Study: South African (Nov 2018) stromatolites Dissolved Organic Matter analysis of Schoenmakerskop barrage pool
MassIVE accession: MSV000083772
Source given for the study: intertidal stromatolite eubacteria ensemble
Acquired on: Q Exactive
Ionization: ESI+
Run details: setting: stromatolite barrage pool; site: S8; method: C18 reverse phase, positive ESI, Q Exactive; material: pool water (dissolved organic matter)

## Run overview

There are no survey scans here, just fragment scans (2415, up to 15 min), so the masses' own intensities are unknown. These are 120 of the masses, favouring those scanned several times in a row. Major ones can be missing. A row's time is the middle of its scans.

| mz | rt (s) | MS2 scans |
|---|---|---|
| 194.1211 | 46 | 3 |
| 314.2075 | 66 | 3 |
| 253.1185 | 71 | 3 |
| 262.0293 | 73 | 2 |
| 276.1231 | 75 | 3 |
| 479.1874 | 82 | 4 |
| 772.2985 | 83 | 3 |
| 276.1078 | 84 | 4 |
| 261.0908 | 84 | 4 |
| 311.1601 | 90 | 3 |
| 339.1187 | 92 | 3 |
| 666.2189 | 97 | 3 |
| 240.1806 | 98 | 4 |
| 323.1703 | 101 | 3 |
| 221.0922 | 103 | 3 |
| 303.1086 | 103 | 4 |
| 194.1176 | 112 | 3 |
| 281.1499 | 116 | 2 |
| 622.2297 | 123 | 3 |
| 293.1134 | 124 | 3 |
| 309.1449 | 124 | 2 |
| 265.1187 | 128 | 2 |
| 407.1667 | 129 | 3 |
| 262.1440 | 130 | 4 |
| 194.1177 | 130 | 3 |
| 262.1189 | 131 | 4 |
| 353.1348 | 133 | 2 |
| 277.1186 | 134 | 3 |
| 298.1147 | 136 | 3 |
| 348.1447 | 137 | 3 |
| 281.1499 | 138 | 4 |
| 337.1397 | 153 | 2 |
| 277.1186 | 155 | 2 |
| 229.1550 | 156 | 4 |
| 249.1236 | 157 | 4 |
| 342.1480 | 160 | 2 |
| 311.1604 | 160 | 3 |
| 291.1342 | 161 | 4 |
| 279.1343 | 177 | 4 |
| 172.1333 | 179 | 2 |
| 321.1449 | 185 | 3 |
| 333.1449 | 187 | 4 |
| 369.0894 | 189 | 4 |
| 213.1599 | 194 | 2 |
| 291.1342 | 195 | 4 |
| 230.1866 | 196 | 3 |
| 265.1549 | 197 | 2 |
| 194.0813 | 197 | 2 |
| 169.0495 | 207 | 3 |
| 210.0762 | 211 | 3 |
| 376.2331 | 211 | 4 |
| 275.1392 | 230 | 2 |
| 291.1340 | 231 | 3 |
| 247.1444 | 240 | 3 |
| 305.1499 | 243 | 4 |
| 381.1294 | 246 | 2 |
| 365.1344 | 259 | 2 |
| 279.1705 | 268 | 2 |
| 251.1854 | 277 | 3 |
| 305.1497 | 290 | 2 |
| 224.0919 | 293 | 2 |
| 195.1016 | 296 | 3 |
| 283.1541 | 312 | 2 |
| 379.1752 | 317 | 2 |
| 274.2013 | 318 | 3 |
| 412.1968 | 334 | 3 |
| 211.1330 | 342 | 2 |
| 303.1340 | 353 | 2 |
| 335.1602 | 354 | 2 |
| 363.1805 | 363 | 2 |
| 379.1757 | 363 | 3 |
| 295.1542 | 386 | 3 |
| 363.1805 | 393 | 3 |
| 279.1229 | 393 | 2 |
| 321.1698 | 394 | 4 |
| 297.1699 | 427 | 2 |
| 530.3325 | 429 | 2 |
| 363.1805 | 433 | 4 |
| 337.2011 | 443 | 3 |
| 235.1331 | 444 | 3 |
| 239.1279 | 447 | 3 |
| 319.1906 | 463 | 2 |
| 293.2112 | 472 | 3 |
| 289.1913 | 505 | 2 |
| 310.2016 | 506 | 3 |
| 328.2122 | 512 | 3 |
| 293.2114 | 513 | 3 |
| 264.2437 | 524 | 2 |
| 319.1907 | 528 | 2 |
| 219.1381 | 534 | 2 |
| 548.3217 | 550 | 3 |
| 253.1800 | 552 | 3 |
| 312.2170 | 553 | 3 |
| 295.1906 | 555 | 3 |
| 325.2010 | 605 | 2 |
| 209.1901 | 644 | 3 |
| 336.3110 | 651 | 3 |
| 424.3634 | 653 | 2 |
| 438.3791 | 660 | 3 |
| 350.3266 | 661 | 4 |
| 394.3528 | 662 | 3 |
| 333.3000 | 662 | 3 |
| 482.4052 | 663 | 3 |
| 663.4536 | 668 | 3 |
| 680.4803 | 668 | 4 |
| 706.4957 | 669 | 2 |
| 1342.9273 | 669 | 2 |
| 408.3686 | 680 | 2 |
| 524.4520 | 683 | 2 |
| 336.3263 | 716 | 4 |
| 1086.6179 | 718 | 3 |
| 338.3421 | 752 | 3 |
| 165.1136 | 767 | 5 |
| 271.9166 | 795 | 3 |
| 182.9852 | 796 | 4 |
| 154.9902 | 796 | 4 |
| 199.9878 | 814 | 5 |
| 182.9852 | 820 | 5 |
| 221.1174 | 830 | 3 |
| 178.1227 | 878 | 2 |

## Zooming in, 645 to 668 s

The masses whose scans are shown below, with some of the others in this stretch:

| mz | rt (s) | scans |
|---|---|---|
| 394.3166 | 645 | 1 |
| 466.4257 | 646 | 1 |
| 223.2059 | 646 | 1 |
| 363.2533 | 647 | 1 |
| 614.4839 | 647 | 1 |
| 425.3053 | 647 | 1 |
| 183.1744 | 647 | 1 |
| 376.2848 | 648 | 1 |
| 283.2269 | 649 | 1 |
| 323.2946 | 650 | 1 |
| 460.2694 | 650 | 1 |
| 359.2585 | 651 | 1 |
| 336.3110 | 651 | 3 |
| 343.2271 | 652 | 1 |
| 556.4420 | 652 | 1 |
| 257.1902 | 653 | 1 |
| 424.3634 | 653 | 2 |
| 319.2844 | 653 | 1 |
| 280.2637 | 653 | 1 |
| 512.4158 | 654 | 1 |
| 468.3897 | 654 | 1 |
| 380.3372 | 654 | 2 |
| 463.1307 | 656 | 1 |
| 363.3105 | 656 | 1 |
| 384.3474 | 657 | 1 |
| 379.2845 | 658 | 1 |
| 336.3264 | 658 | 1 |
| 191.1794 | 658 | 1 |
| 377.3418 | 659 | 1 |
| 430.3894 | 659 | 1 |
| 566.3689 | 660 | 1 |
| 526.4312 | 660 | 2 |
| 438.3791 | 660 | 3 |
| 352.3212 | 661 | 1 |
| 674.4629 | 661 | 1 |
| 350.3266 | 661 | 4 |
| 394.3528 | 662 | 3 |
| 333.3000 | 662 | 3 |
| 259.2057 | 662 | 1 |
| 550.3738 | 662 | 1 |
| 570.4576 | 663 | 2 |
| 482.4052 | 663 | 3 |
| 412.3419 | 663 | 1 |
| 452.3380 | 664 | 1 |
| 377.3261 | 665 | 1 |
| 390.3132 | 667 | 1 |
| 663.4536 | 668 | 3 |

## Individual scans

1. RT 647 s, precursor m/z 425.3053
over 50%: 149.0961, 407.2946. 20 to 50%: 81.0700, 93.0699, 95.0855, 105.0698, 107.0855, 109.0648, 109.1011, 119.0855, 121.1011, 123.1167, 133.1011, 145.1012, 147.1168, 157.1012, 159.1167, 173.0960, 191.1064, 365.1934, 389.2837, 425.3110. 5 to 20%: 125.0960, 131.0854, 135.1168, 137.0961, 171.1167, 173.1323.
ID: Ion formula C28H41O3+; adduct and structure open.
Annotated peaks: 407.2946 = C28H39O2+ (H2O lost) | 389.2837 = C28H37O+ (2 H2O lost) | 191.1064 = C12H15O2+ | 173.1323 = C13H17+ | 173.0960 = C12H13O+ | 171.1167 = C13H15+ | 159.1167 = C12H15+ | 157.1012 = C12H13+ | 149.0961 = C10H13O+ | 147.1168 = C11H15+ | 145.1012 = C11H13+ | 137.0961 = C9H13O+ | 135.1168 = C10H15+ | 131.0854 = C10H11+ | 125.0960 = C8H13O+ | 123.1167 = C9H15+ | 119.0855 = C9H11+ | 109.1011 = C8H13+ | 109.0648 = C7H9O+ | 107.0855 = C8H11+ | 105.0698 = C8H9+ | 95.0855 = C7H11+ | 93.0699 = C7H9+ | 81.0700 = C6H9+

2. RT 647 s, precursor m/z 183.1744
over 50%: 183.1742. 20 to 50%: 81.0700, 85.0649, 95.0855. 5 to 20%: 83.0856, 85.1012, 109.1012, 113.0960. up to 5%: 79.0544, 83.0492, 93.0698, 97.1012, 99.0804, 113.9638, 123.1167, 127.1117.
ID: C12H23O+; most likely C12H22O as [M+H]+. No structure assigned.
Structure candidates for C12H22O [M+H]+, most likely first: 0.18 2-methylundec-2-en-4-one, CCCCCCCC(=O)C=C(C)C | 0.04 3-methylundec-2-en-4-one, CC=C(C)C(=O)CCCCCCC | 0.78 not listed
Annotated peaks: 183.1742 = precursor | 127.1117 = C8H15O+ (C4H8 lost) | 123.1167 = C9H15+ (C3H8O lost) | 113.0960 = C7H13O+ (C5H10 lost) | 109.1012 = C8H13+ (C4H10O lost) | 99.0804 = C6H11O+ (C6H12 lost) | 95.0855 = C7H11+ (C5H12O lost) | 85.1012 = C6H13+ (C6H10O lost) | 85.0649 = C5H9O+ (C7H14 lost) | 83.0856 = C6H11+ (C6H12O lost) | 83.0492 = C5H7O+ (C7H16 lost) | 81.0700 = C6H9+ (C6H14O lost) | 79.0544 = C6H7+

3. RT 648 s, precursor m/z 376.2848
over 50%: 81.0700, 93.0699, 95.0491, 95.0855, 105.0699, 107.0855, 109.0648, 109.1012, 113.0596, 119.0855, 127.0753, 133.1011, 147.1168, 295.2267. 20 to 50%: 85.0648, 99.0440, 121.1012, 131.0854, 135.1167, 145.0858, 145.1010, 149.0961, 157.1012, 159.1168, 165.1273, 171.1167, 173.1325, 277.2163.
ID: C23H38NO3+; most likely C23H34O3 as [M+NH4]+. No structure assigned.
Annotated peaks: 295.2267 = C18H31O3+ (C5H7N lost) | 277.2163 = C18H29O2+ (C5H9NO lost) | 173.1325 = C13H17+ | 171.1167 = C13H15+ | 165.1273 = C11H17O+ | 159.1168 = C12H15+ | 157.1012 = C12H13+ | 149.0961 = C10H13O+ | 147.1168 = C11H15+ | 145.1010 = C11H13+ | 145.0858 = C7H13O3+ | 135.1167 = C10H15+ | 131.0854 = C10H11+ | 127.0753 = C7H11O2+ | 119.0855 = C9H11+ | 113.0596 = C6H9O2+ | 109.1012 = C8H13+ | 109.0648 = C7H9O+ | 107.0855 = C8H11+ | 105.0699 = C8H9+ | 99.0440 = C5H7O2+ | 95.0855 = C7H11+ | 95.0491 = C6H7O+ | 93.0699 = C7H9+ | 85.0648 = C5H9O+ | 81.0700 = C6H9+

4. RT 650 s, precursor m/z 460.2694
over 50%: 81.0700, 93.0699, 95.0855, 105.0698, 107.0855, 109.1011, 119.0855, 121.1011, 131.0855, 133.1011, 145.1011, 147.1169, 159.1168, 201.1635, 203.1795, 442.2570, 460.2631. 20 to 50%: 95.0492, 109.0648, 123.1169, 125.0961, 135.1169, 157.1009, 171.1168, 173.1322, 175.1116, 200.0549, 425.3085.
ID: C26H38NO6+; most likely C26H37NO6 as [M+H]+. No structure assigned.
Structure candidates for C26H37NO6 [M+H]+, most likely first: 0.10 CC=C(C)C1C=CC2CC(C)CC(C)C2C1C(O)=C1C(=O)NC(CC(C)(O)C(=O)OC)C1=O | 0.90 not listed
Annotated peaks: 203.1795 = C15H23+ | 201.1635 = C15H21+ | 200.0549 = C8H10NO5+ | 175.1116 = C12H15O+ | 173.1322 = C13H17+ | 171.1168 = C13H15+ | 159.1168 = C12H15+ | 157.1009 = C12H13+ | 147.1169 = C11H15+ | 145.1011 = C11H13+ | 135.1169 = C10H15+ | 131.0855 = C10H11+ | 125.0961 = C8H13O+ | 123.1169 = C9H15+ | 119.0855 = C9H11+ | 109.1011 = C8H13+ | 109.0648 = C7H9O+ | 107.0855 = C8H11+ | 105.0698 = C8H9+ | 95.0855 = C7H11+ | 95.0492 = C6H7O+ | 93.0699 = C7H9+ | 81.0700 = C6H9+

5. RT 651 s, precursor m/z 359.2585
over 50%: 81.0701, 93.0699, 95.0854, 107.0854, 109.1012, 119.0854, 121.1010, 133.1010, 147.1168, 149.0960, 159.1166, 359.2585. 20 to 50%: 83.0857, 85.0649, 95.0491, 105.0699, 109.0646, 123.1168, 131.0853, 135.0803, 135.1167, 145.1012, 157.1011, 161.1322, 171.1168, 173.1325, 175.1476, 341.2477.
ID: Appears at about the same time as scan 3, and the two masses fit one molecule, C23H34O3, as [M+NH4]+ there and [M+H]+ here. So this ion is probably C23H35O3+.
Annotated peaks: 359.2585 = precursor | 341.2477 = C23H33O2+ (H2O lost) | 175.1476 = C13H19+ (C10H16O3 lost) | 173.1325 = C13H17+ (C10H18O3 lost) | 171.1168 = C13H15+ (C10H20O3 lost) | 161.1322 = C12H17+ (C11H18O3 lost) | 159.1166 = C12H15+ | 157.1011 = C12H13+ | 149.0960 = C10H13O+ | 147.1168 = C11H15+ | 145.1012 = C11H13+ | 135.1167 = C10H15+ | 135.0803 = C9H11O+ | 131.0853 = C10H11+ | 123.1168 = C9H15+ | 119.0854 = C9H11+ | 109.1012 = C8H13+ | 109.0646 = C7H9O+ | 107.0854 = C8H11+ | 105.0699 = C8H9+ | 95.0854 = C7H11+ | 95.0491 = C6H7O+ | 93.0699 = C7H9+ | 85.0649 = C5H9O+ | 83.0857 = C6H11+ | 81.0701 = C6H9+

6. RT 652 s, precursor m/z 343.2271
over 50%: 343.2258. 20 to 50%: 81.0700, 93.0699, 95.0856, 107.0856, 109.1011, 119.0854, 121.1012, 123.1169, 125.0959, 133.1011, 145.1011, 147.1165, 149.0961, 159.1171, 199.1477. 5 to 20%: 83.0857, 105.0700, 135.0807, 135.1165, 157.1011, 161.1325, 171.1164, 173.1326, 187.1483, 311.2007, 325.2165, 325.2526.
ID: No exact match. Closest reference: 7-hydroxy-10-(hydroxymethyl)-4,8,11,15-tetramethylbicyclo[11.2.0]pentadeca-4,8,14-trien-6-one, CC1=CC(=O)C(O)C(C)=CC(CO)C(C)CC2C=C(C)C2CC1 ([M+H-H2O]+ 301.2162), shifted by +42.0106 (+C2H2O). Ion formula C22H31O3+. The scaffold is a hypothesis.
Annotated peaks: 343.2258 = precursor | 325.2165 = C22H29O2+ (H2O lost) | 199.1477 = C15H19+ (C7H12O3 lost) | 187.1483 = C14H19+ (C8H12O3 lost) | 173.1326 = C13H17+ (C9H14O3 lost) | 171.1164 = C13H15+ (C9H16O3 lost) | 161.1325 = C12H17+ (C10H14O3 lost) | 159.1171 = C12H15+ (C10H16O3 lost) | 157.1011 = C12H13+ (C10H18O3 lost) | 149.0961 = C10H13O+ (C12H18O2 lost) | 147.1165 = C11H15+ (C11H16O3 lost) | 145.1011 = C11H13+ (C11H18O3 lost) | 135.1165 = C10H15+ | 135.0807 = C9H11O+ | 123.1169 = C9H15+ | 119.0854 = C9H11+ | 109.1011 = C8H13+ | 107.0856 = C8H11+ | 105.0700 = C8H9+ | 95.0856 = C7H11+ | 93.0699 = C7H9+ | 81.0700 = C6H9+

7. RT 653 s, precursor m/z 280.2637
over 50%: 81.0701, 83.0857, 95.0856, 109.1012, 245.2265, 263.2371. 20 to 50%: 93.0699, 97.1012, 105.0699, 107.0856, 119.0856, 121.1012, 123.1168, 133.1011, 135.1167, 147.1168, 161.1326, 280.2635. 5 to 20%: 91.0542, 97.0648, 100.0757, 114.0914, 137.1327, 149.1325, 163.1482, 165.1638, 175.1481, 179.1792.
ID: Ion formula C18H34NO+; adduct and structure open. Class: Fatty Acyls.
Annotated peaks: 280.2635 = precursor | 263.2371 = C18H31O+ (NH3 lost) | 245.2265 = C18H29+ (H2O + NH3 lost) | 179.1792 = C13H23+ (C5H11NO lost) | 165.1638 = C12H21+ (C6H13NO lost) | 163.1482 = C12H19+ (C6H15NO lost) | 149.1325 = C11H17+ (C7H17NO lost) | 147.1168 = C11H15+ | 137.1327 = C10H17+ (C8H17NO lost) | 135.1167 = C10H15+ (C8H19NO lost) | 123.1168 = C9H15+ (C9H19NO lost) | 119.0856 = C9H11+ | 114.0914 = C6H12NO+ (C12H22 lost) | 109.1012 = C8H13+ (C10H21NO lost) | 107.0856 = C8H11+ (C10H23NO lost) | 105.0699 = C8H9+ | 100.0757 = C5H10NO+ (C13H24 lost) | 97.1012 = C7H13+ (C11H21NO lost) | 97.0648 = C6H9O+ (C12H25N lost) | 95.0856 = C7H11+ (C11H23NO lost) | 93.0699 = C7H9+ (C11H25NO lost) | 91.0542 = C7H7+ | 83.0857 = C6H11+ (C12H23NO lost) | 81.0701 = C6H9+ (C12H25NO lost)

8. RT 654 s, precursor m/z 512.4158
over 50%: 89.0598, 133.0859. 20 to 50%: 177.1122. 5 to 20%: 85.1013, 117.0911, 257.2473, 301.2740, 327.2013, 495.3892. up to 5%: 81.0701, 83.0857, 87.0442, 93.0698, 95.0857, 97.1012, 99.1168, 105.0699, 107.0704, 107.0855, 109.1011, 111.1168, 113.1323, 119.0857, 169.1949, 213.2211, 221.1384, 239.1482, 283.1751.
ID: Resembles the [M+NH4]+ spectrum of Polidocanol (CCCCCCCCCCCCOCCOCCOCCOCCOCCOCCOCCOCCOCCO, m/z 600.4681); the precursor differs by -C4H8O2. Ion C26H58NO8+, neutral C26H54O8. Treat the relationship as a lead only.
Annotated peaks: 495.3892 = C26H55O8+ (NH3 lost) | 327.2013 = C14H31O8+ (C12H27N lost) | 283.1751 = C12H27O7+ | 257.2473 = C16H33O2+ | 239.1482 = C10H23O6+ | 221.1384 = C10H21O5+ | 213.2211 = C14H29O+ | 177.1122 = C8H17O4+ | 169.1949 = C12H25+ | 117.0911 = C6H13O2+ | 113.1323 = C8H17+ | 111.1168 = C8H15+ | 107.0704 = C4H11O3+ | 99.1168 = C7H15+ | 97.1012 = C7H13+ | 89.0598 = C4H9O2+ | 87.0442 = C4H7O2+ | 85.1013 = C6H13+ | 83.0857 = C6H11+

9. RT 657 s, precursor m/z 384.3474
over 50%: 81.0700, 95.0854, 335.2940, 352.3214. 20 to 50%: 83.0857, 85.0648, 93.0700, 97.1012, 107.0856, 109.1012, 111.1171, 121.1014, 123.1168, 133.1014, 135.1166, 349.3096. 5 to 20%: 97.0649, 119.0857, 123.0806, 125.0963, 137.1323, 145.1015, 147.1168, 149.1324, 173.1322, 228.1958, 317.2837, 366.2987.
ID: C23H46NO3+; most likely C23H45NO3 as [M+H]+. No structure assigned.
Annotated peaks: 352.3214 = C22H42NO2+ (CH4O lost) | 349.3096 = C23H41O2+ (H2O + NH3 lost) | 335.2940 = C22H39O2+ | 317.2837 = C22H37O+ | 228.1958 = C13H26NO2+ (C10H20O lost) | 173.1322 = C13H17+ | 149.1324 = C11H17+ | 147.1168 = C11H15+ | 145.1015 = C11H13+ | 137.1323 = C10H17+ | 135.1166 = C10H15+ | 125.0963 = C8H13O+ | 123.1168 = C9H15+ | 123.0806 = C8H11O+ | 119.0857 = C9H11+ | 111.1171 = C8H15+ | 109.1012 = C8H13+ | 107.0856 = C8H11+ | 97.1012 = C7H13+ | 97.0649 = C6H9O+ | 95.0854 = C7H11+ | 93.0700 = C7H9+ | 85.0648 = C5H9O+ | 83.0857 = C6H11+ | 81.0700 = C6H9+

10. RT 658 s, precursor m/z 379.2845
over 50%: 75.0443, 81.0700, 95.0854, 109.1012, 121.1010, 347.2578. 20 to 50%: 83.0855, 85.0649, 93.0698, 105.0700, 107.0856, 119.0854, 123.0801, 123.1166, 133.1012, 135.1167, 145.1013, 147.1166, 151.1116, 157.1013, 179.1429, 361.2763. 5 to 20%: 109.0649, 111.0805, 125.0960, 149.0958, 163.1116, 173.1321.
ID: Ion formula C23H39O4+; adduct and structure open.
Annotated peaks: 347.2578 = C22H35O3+ (CH4O lost) | 179.1429 = C12H19O+ | 173.1321 = C13H17+ | 163.1116 = C11H15O+ | 157.1013 = C12H13+ | 151.1116 = C10H15O+ | 149.0958 = C10H13O+ | 147.1166 = C11H15+ | 145.1013 = C11H13+ | 135.1167 = C10H15+ | 125.0960 = C8H13O+ | 123.1166 = C9H15+ | 123.0801 = C8H11O+ | 119.0854 = C9H11+ | 111.0805 = C7H11O+ | 109.1012 = C8H13+ | 109.0649 = C7H9O+ | 107.0856 = C8H11+ | 105.0700 = C8H9+ | 95.0854 = C7H11+ | 93.0698 = C7H9+ | 85.0649 = C5H9O+ | 83.0855 = C6H11+ | 81.0700 = C6H9+ | 75.0443 = C3H7O2+

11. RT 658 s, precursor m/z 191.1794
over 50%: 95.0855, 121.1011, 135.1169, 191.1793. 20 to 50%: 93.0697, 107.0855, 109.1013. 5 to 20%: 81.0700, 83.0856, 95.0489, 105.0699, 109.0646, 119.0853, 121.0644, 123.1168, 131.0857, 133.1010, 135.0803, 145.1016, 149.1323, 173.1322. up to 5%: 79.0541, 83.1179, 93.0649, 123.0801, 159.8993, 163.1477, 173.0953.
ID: Ion formula C14H23+; adduct and structure open.
Annotated peaks: 191.1793 = precursor | 163.1477 = C12H19+ (C2H4 lost) | 149.1323 = C11H17+ (C3H6 lost) | 135.1169 = C10H15+ (C4H8 lost) | 123.1168 = C9H15+ (C5H8 lost) | 119.0853 = C9H11+ (C5H12 lost) | 109.1013 = C8H13+ (C6H10 lost) | 107.0855 = C8H11+ (C6H12 lost) | 105.0699 = C8H9+ (C6H14 lost) | 95.0855 = C7H11+ (C7H12 lost) | 93.0697 = C7H9+ (C7H14 lost) | 83.0856 = C6H11+ (C8H12 lost) | 81.0700 = C6H9+ (C8H14 lost) | 79.0541 = C6H7+ (C8H16 lost)

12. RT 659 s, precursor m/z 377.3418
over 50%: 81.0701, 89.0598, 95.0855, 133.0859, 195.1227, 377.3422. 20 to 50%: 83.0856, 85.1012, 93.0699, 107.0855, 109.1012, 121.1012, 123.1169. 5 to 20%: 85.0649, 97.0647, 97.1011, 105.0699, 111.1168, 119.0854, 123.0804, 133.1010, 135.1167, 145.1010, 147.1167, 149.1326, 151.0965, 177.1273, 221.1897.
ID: Ion formula C25H45O2+; adduct and structure open.
Annotated peaks: 377.3422 = precursor | 221.1897 = C15H25O+ (C10H20O lost) | 177.1273 = C12H17O+ | 149.1326 = C11H17+ | 147.1167 = C11H15+ | 145.1010 = C11H13+ | 135.1167 = C10H15+ | 123.1169 = C9H15+ | 123.0804 = C8H11O+ | 119.0854 = C9H11+ | 111.1168 = C8H15+ | 109.1012 = C8H13+ | 107.0855 = C8H11+ | 105.0699 = C8H9+ | 97.1011 = C7H13+ | 97.0647 = C6H9O+ | 95.0855 = C7H11+ | 93.0699 = C7H9+ | 85.1012 = C6H13+ | 85.0649 = C5H9O+ | 83.0856 = C6H11+ | 81.0701 = C6H9+

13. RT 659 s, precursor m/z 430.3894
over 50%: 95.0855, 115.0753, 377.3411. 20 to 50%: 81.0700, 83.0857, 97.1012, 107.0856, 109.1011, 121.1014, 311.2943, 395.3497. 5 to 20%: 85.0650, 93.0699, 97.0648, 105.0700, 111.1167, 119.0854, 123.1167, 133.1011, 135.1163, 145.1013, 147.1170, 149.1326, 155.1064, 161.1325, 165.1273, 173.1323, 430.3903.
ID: C25H52NO4+; most likely C25H48O4 as [M+NH4]+. No structure assigned.
Annotated peaks: 430.3903 = precursor | 377.3411 = C25H45O2+ (2 H2O + NH3 lost) | 311.2943 = C20H39O2+ (C5H13NO2 lost) | 173.1323 = C13H17+ | 165.1273 = C11H17O+ | 161.1325 = C12H17+ | 155.1064 = C9H15O2+ | 149.1326 = C11H17+ | 147.1170 = C11H15+ | 145.1013 = C11H13+ | 135.1163 = C10H15+ | 123.1167 = C9H15+ | 119.0854 = C9H11+ | 115.0753 = C6H11O2+ | 111.1167 = C8H15+ | 109.1011 = C8H13+ | 107.0856 = C8H11+ | 105.0700 = C8H9+ | 97.1012 = C7H13+ | 97.0648 = C6H9O+ | 95.0855 = C7H11+ | 93.0699 = C7H9+ | 85.0650 = C5H9O+ | 83.0857 = C6H11+ | 81.0700 = C6H9+

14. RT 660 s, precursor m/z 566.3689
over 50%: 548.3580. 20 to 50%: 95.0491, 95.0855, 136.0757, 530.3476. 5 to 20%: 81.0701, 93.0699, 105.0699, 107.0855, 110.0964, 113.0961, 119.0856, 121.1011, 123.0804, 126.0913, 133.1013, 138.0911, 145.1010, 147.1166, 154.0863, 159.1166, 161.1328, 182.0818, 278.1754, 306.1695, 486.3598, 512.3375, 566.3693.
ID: Ion formula C31H52NO8+; adduct and structure open.
Annotated peaks: 566.3693 = precursor | 548.3580 = C31H50NO7+ (H2O lost) | 530.3476 = C31H48NO6+ (2 H2O lost) | 512.3375 = C31H46NO5+ (3 H2O lost) | 306.1695 = C17H24NO4+ | 278.1754 = C16H24NO3+ | 182.0818 = C9H12NO3+ | 161.1328 = C12H17+ | 159.1166 = C12H15+ | 154.0863 = C8H12NO2+ | 147.1166 = C11H15+ | 145.1010 = C11H13+ | 138.0911 = C8H12NO+ | 136.0757 = C8H10NO+ | 126.0913 = C7H12NO+ | 123.0804 = C8H11O+ | 119.0856 = C9H11+ | 113.0961 = C7H13O+ | 110.0964 = C7H12N+ | 107.0855 = C8H11+ | 105.0699 = C8H9+ | 95.0855 = C7H11+ | 95.0491 = C6H7O+ | 93.0699 = C7H9+ | 81.0701 = C6H9+

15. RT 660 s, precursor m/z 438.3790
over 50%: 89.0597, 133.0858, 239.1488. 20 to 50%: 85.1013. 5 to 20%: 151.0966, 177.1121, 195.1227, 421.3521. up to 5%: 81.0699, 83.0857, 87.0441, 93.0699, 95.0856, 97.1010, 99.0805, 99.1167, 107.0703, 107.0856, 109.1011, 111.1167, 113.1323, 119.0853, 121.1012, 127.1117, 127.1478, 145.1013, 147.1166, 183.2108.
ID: C23H52NO6+; most likely C23H48O6 as [M+NH4]+. No structure assigned. Class: Organooxygen compounds.
Annotated peaks: 421.3521 = C23H49O6+ (NH3 lost) | 239.1488 = C10H23O6+ (C13H29N lost) | 195.1227 = C8H19O5+ | 151.0966 = C6H15O4+ | 85.1013 = C6H13+

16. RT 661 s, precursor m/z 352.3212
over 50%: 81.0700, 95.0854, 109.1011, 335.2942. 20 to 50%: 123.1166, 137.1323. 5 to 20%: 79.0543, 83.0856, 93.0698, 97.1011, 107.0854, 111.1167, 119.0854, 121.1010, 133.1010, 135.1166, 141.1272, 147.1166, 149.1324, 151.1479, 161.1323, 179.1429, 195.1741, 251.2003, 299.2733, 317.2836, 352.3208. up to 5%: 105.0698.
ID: Ion formula C22H42NO2+; adduct and structure open.
Annotated peaks: 352.3208 = precursor | 335.2942 = C22H39O2+ (NH3 lost) | 317.2836 = C22H37O+ (H2O + NH3 lost) | 299.2733 = C22H35+ (2 H2O + NH3 lost) | 251.2003 = C16H27O2+ (C6H15N lost) | 195.1741 = C13H23O+ (C9H19NO lost) | 179.1429 = C12H19O+ (C10H23NO lost) | 161.1323 = C12H17+ | 151.1479 = C11H19+ | 149.1324 = C11H17+ | 147.1166 = C11H15+ | 141.1272 = C9H17O+ | 137.1323 = C10H17+ | 135.1166 = C10H15+ | 123.1166 = C9H15+ | 119.0854 = C9H11+ | 111.1167 = C8H15+ | 109.1011 = C8H13+ | 107.0854 = C8H11+ | 105.0698 = C8H9+ | 97.1011 = C7H13+ | 95.0854 = C7H11+ | 93.0698 = C7H9+ | 83.0856 = C6H11+ | 81.0700 = C6H9+ | 79.0543 = C6H7+

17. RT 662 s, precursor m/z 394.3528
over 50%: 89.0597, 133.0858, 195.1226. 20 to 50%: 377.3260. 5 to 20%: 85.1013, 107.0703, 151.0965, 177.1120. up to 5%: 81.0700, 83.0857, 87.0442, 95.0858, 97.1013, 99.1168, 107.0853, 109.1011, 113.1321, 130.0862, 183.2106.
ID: C21H48NO5+; most likely C21H44O5 as [M+NH4]+. No structure assigned. Class: Organooxygen compounds.
Structure candidates for C21H44O5 [M+NH4]+, most likely first: 0.13 2-[2-[2-(2-tridecoxyethoxy)ethoxy]ethoxy]ethanol, CCCCCCCCCCCCCOCCOCCOCCOCCO | 0.06 2-[2-[2-(2-tridecan-7-yloxyethoxy)ethoxy]ethoxy]ethanol, CCCCCCC(CCCCCC)OCCOCCOCCOCCO | 0.04 CCCCCCCCCCCC(C)OCCOCCOCCOCCO (in silico) | 0.77 not listed
Annotated peaks: 377.3260 = C21H45O5+ (NH3 lost) | 195.1226 = C8H19O5+ (C13H29N lost) | 151.0965 = C6H15O4+ | 107.0703 = C4H11O3+ | 85.1013 = C6H13+

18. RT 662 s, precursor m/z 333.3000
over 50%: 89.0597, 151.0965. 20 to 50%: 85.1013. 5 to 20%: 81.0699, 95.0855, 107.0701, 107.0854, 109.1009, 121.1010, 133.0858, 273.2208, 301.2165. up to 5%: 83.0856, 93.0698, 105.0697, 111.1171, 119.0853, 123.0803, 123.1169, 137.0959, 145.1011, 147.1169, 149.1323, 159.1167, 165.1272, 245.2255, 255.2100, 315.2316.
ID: C19H41O4+; most likely C19H40O4 as [M+H]+. No structure assigned. Class: Organooxygen compounds.
Structure candidates for C19H40O4 [M+H]+, most likely first: 0.51 2-[2-(2-tridecoxyethoxy)ethoxy]ethanol, CCCCCCCCCCCCCOCCOCCOCCO | 0.49 not listed
Annotated peaks: 165.1272 = C11H17O+ | 151.0965 = C6H15O4+ (C13H26 lost) | 137.0959 = C9H13O+ | 123.1169 = C9H15+ | 109.1009 = C8H13+ | 107.0854 = C8H11+ | 107.0701 = C4H11O3+ | 95.0855 = C7H11+ | 85.1013 = C6H13+ | 81.0699 = C6H9+

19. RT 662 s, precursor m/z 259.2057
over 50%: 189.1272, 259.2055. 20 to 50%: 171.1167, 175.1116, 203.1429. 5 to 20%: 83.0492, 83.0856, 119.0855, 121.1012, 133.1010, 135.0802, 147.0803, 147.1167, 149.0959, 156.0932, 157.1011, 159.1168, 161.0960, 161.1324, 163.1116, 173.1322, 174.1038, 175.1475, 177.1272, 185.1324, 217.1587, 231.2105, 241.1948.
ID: Ion formula C18H27O+; adduct and structure open.
Annotated peaks: 259.2055 = precursor | 241.1948 = C18H25+ (H2O lost) | 231.2105 = C17H27+ (CO lost) | 217.1587 = C15H21O+ (C3H6 lost) | 203.1429 = C14H19O+ (C4H8 lost) | 189.1272 = C13H17O+ (C5H10 lost) | 185.1324 = C14H17+ (C4H10O lost) | 177.1272 = C12H17O+ (C6H10 lost) | 175.1475 = C13H19+ (C5H8O lost) | 175.1116 = C12H15O+ (C6H12 lost) | 173.1322 = C13H17+ (C5H10O lost) | 171.1167 = C13H15+ (C5H12O lost) | 163.1116 = C11H15O+ (C7H12 lost) | 161.1324 = C12H17+ (C6H10O lost) | 161.0960 = C11H13O+ (C7H14 lost) | 159.1168 = C12H15+ (C6H12O lost) | 157.1011 = C12H13+ (C6H14O lost) | 149.0959 = C10H13O+ (C8H14 lost) | 147.1167 = C11H15+ (C7H12O lost) | 147.0803 = C10H11O+ (C8H16 lost) | 135.0802 = C9H11O+ (C9H16 lost) | 119.0855 = C9H11+ (C9H16O lost) | 83.0856 = C6H11+ (C12H16O lost) | 83.0492 = C5H7O+ (C13H20 lost)

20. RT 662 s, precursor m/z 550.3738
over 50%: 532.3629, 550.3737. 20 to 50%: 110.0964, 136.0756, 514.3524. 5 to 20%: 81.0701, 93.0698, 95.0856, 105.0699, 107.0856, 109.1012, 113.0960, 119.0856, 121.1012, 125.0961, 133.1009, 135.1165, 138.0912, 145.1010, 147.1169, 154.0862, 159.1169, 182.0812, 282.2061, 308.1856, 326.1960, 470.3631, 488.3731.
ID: Best ion formula, uncertain: C31H52NO7+.
Annotated peaks: 550.3737 = precursor | 532.3629 = C31H50NO6+ (H2O lost) | 514.3524 = C31H48NO5+ (2 H2O lost) | 488.3731 = C30H50NO4+ (CH2O3 lost) | 470.3631 = C30H48NO3+ (CH4O4 lost) | 326.1960 = C17H28NO5+ | 308.1856 = C17H26NO4+ | 282.2061 = C16H28NO3+ | 182.0812 = C9H12NO3+ | 159.1169 = C12H15+ | 154.0862 = C8H12NO2+ | 147.1169 = C11H15+ | 145.1010 = C11H13+ | 138.0912 = C8H12NO+ | 136.0756 = C8H10NO+ | 135.1165 = C10H15+ | 125.0961 = C8H13O+ | 119.0856 = C9H11+ | 113.0960 = C7H13O+ | 110.0964 = C7H12N+ | 109.1012 = C8H13+ | 107.0856 = C8H11+ | 105.0699 = C8H9+ | 95.0856 = C7H11+ | 93.0698 = C7H9+ | 81.0701 = C6H9+

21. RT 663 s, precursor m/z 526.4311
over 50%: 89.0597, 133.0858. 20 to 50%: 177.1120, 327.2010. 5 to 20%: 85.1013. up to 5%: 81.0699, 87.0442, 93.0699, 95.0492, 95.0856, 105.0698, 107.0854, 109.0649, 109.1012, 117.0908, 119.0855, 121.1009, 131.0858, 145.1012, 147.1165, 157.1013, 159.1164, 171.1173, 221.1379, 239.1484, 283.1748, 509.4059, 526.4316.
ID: C27H60NO8+; most likely C27H56O8 as [M+NH4]+. No structure assigned. Class: Organooxygen compounds.
Structure candidates for C27H56O8 [M+NH4]+, most likely first: 0.19 CCCCCCCCCCCCCOCCOCCOCCOCCOCCOCCOCCO | 0.10 CCCCCCCCCCCC(C)OCCOCCOCCOCCOCCOCCOCCO (in silico) | 0.71 not listed
Annotated peaks: 526.4316 = precursor | 509.4059 = C27H57O8+ (NH3 lost) | 327.2010 = C14H31O8+ (C13H29N lost) | 147.1165 = C11H15+ | 107.0854 = C8H11+ | 87.0442 = C4H7O2+ | 85.1013 = C6H13+ | 81.0699 = C6H9+

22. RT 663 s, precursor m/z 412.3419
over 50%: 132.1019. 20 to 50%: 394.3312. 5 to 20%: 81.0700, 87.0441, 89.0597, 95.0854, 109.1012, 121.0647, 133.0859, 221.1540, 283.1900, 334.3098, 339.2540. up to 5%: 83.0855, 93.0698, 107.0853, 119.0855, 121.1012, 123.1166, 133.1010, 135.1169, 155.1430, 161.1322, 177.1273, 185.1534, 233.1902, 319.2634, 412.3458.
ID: Ion formula C24H46NO4+; adduct and structure open. Class: Carboxylic acids and derivatives.
Annotated peaks: 412.3458 = precursor | 394.3312 = C24H44NO3+ (H2O lost) | 334.3098 = C22H40NO+ (C2H6O3 lost) | 283.1900 = C16H27O4+ (C8H19N lost) | 221.1540 = C14H21O2+ | 177.1273 = C12H17O+ | 132.1019 = C6H14NO2+ | 123.1166 = C9H15+ | 121.0647 = C8H9O+ | 109.1012 = C8H13+ | 95.0854 = C7H11+ | 87.0441 = C4H7O2+ | 83.0855 = C6H11+ | 81.0700 = C6H9+

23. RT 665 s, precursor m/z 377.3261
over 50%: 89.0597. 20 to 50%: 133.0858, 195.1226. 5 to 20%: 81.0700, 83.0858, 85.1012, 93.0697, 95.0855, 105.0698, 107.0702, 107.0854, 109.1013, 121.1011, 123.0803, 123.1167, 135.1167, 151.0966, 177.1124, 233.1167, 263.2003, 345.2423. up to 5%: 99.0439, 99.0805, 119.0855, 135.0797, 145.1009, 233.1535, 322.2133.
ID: Elutes with scan 17, and together they fit one molecule, C21H44O5, as [M+NH4]+ there and [M+H]+ here. [M+H]+ of C21H44O5; a weak lead is 2-[2-[2-(2-tridecoxyethoxy)ethoxy]ethoxy]ethanol, CCCCCCCCCCCCCOCCOCCOCCOCCO or something close to it. Class: Organooxygen compounds.
Annotated peaks: 195.1226 = C8H19O5+ (C13H26 lost) | 151.0966 = C6H15O4+ | 135.1167 = C10H15+ | 123.1167 = C9H15+ | 123.0803 = C8H11O+ | 119.0855 = C9H11+ | 109.1013 = C8H13+ | 107.0854 = C8H11+ | 107.0702 = C4H11O3+ | 105.0698 = C8H9+ | 95.0855 = C7H11+ | 93.0697 = C7H9+ | 85.1012 = C6H13+ | 83.0858 = C6H11+ | 81.0700 = C6H9+

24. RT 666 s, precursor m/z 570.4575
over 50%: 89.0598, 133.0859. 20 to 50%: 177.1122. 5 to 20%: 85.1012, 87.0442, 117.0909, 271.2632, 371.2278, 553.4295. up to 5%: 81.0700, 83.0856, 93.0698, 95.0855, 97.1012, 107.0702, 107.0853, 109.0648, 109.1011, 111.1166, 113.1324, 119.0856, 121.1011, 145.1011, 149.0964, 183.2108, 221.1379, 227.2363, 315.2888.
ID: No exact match. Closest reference: Polidocanol, CCCCCCCCCCCCOCCOCCOCCOCCOCCOCCOCCOCCOCCO ([M+NH4]+ 600.4681), shifted by -30.0106 (-CH2O). Likely C29H60O9, observed as [M+NH4]+. Treat the relationship as a lead only.
Annotated peaks: 553.4295 = C29H61O9+ (NH3 lost) | 371.2278 = C16H35O9+ (C13H29N lost) | 271.2632 = C17H35O2+ | 227.2363 = C15H31O+ | 221.1379 = C10H21O5+ | 183.2108 = C13H27+ | 177.1122 = C8H17O4+ | 117.0909 = C6H13O2+ | 113.1324 = C8H17+ | 111.1166 = C8H15+ | 107.0702 = C4H11O3+ | 97.1012 = C7H13+ | 89.0598 = C4H9O2+ | 87.0442 = C4H7O2+ | 85.1012 = C6H13+ | 83.0856 = C6H11+

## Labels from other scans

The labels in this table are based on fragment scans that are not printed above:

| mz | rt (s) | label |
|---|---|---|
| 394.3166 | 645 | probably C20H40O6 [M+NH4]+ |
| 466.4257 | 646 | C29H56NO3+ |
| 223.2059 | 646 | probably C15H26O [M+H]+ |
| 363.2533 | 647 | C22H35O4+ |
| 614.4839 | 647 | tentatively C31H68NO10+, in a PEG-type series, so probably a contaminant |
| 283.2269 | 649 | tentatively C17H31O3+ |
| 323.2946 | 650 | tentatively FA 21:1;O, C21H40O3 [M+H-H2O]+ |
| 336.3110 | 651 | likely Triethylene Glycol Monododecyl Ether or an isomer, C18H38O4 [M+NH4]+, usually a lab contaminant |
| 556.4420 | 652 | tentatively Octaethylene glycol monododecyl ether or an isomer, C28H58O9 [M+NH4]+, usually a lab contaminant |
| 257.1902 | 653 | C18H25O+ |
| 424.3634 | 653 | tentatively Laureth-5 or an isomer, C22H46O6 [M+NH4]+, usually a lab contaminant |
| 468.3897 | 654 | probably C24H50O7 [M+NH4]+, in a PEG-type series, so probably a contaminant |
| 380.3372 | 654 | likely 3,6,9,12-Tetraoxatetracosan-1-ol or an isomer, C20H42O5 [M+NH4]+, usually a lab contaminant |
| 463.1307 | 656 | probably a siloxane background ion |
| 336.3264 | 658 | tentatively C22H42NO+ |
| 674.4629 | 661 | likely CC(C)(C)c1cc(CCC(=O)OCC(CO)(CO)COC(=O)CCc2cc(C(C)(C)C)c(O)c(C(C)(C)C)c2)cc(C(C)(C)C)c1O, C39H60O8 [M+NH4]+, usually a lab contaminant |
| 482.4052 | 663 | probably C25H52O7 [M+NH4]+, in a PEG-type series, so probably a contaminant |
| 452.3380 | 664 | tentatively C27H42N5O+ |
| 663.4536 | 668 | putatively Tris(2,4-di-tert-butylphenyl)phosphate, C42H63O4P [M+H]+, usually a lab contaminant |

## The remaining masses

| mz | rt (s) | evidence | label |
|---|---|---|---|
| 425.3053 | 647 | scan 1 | C28H41O3+ |
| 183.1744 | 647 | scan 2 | probably C12H22O [M+H]+ |
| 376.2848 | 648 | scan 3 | probably C23H34O3 [M+NH4]+ |
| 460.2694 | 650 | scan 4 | probably C26H37NO6 [M+H]+ |
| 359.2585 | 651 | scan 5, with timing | probably [M+H]+ of the molecule that gives 376.2848 (C23H34O3) |
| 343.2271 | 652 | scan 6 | C22H31O3+ |
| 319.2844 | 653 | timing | probably [M+H]+ of the molecule that gives 336.3110 (likely Triethylene Glycol Monododecyl Ether or an isomer), usually a lab contaminant |
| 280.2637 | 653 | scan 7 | C18H34NO+ |
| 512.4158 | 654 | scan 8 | probably C26H54O8 [M+NH4]+, in a PEG-type series, so probably a contaminant |
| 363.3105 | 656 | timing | probably [M+H]+ of the molecule that gives 380.3372 (likely 3,6,9,12-Tetraoxatetracosan-1-ol or an isomer), usually a lab contaminant |
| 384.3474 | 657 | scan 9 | probably C23H45NO3 [M+H]+ |
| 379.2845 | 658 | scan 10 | C23H39O4+ |
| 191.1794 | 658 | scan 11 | C14H23+ |
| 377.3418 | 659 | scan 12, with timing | probably [M+H-2H2O]+ of the molecule that gives 430.3894 (C25H48O4) |
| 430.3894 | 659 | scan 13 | probably C25H48O4 [M+NH4]+ |
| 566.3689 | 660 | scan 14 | C31H52NO8+ |
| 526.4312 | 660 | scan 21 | probably C27H56O8 [M+NH4]+, in a PEG-type series, so probably a contaminant |
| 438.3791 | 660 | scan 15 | probably C23H48O6 [M+NH4]+, in a PEG-type series, so probably a contaminant |
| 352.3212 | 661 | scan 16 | C22H42NO2+ |
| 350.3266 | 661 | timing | probably [M+NH4]+ of the molecule that gives 333.3000 (C19H40O4) |
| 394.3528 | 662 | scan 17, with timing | probably [M+NH4]+ of the molecule that gives 377.3261 (C21H44O5), usually a lab contaminant |
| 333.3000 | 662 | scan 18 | probably C19H40O4 [M+H]+ |
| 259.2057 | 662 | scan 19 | C18H27O+ |
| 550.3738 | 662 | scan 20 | tentatively C31H52NO7+ |
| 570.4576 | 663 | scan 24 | probably C29H60O9 [M+NH4]+, in a PEG-type series, so probably a contaminant |
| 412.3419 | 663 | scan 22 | C24H46NO4+ |
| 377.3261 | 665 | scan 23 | tentatively 2-[2-[2-(2-tridecoxyethoxy)ethoxy]ethoxy]ethanol or an isomer, C21H44O5 [M+H]+, usually a lab contaminant |
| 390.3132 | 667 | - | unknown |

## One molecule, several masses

- At 648 s, 2 masses probably come from one molecule, C23H34O3: 376.2848 [M+NH4]+ and 359.2585 [M+H]+.
- At 651 s, 2 masses probably come from one molecule, likely Triethylene Glycol Monododecyl Ether or an isomer (C18H38O4), usually a lab contaminant: 336.3110 [M+NH4]+ and 319.2844 [M+H]+.
- At 654 s, 2 masses probably come from one molecule, likely 3,6,9,12-Tetraoxatetracosan-1-ol or an isomer (C20H42O5), usually a lab contaminant: 380.3372 [M+NH4]+ and 363.3105 [M+H]+.
- At 659 s, 2 masses probably come from one molecule, C25H48O4: 430.3894 [M+NH4]+ and 377.3418 [M+H-2H2O]+.
- At 662 s, 2 masses probably come from one molecule, C19H40O4: 333.3000 [M+H]+ and 350.3266 [M+NH4]+.
- At 665 s, 2 masses probably come from one molecule, tentatively 2-[2-[2-(2-tridecoxyethoxy)ethoxy]ethoxy]ethanol or an isomer (C21H44O5), usually a lab contaminant: 377.3261 [M+H]+ and 394.3528 [M+NH4]+.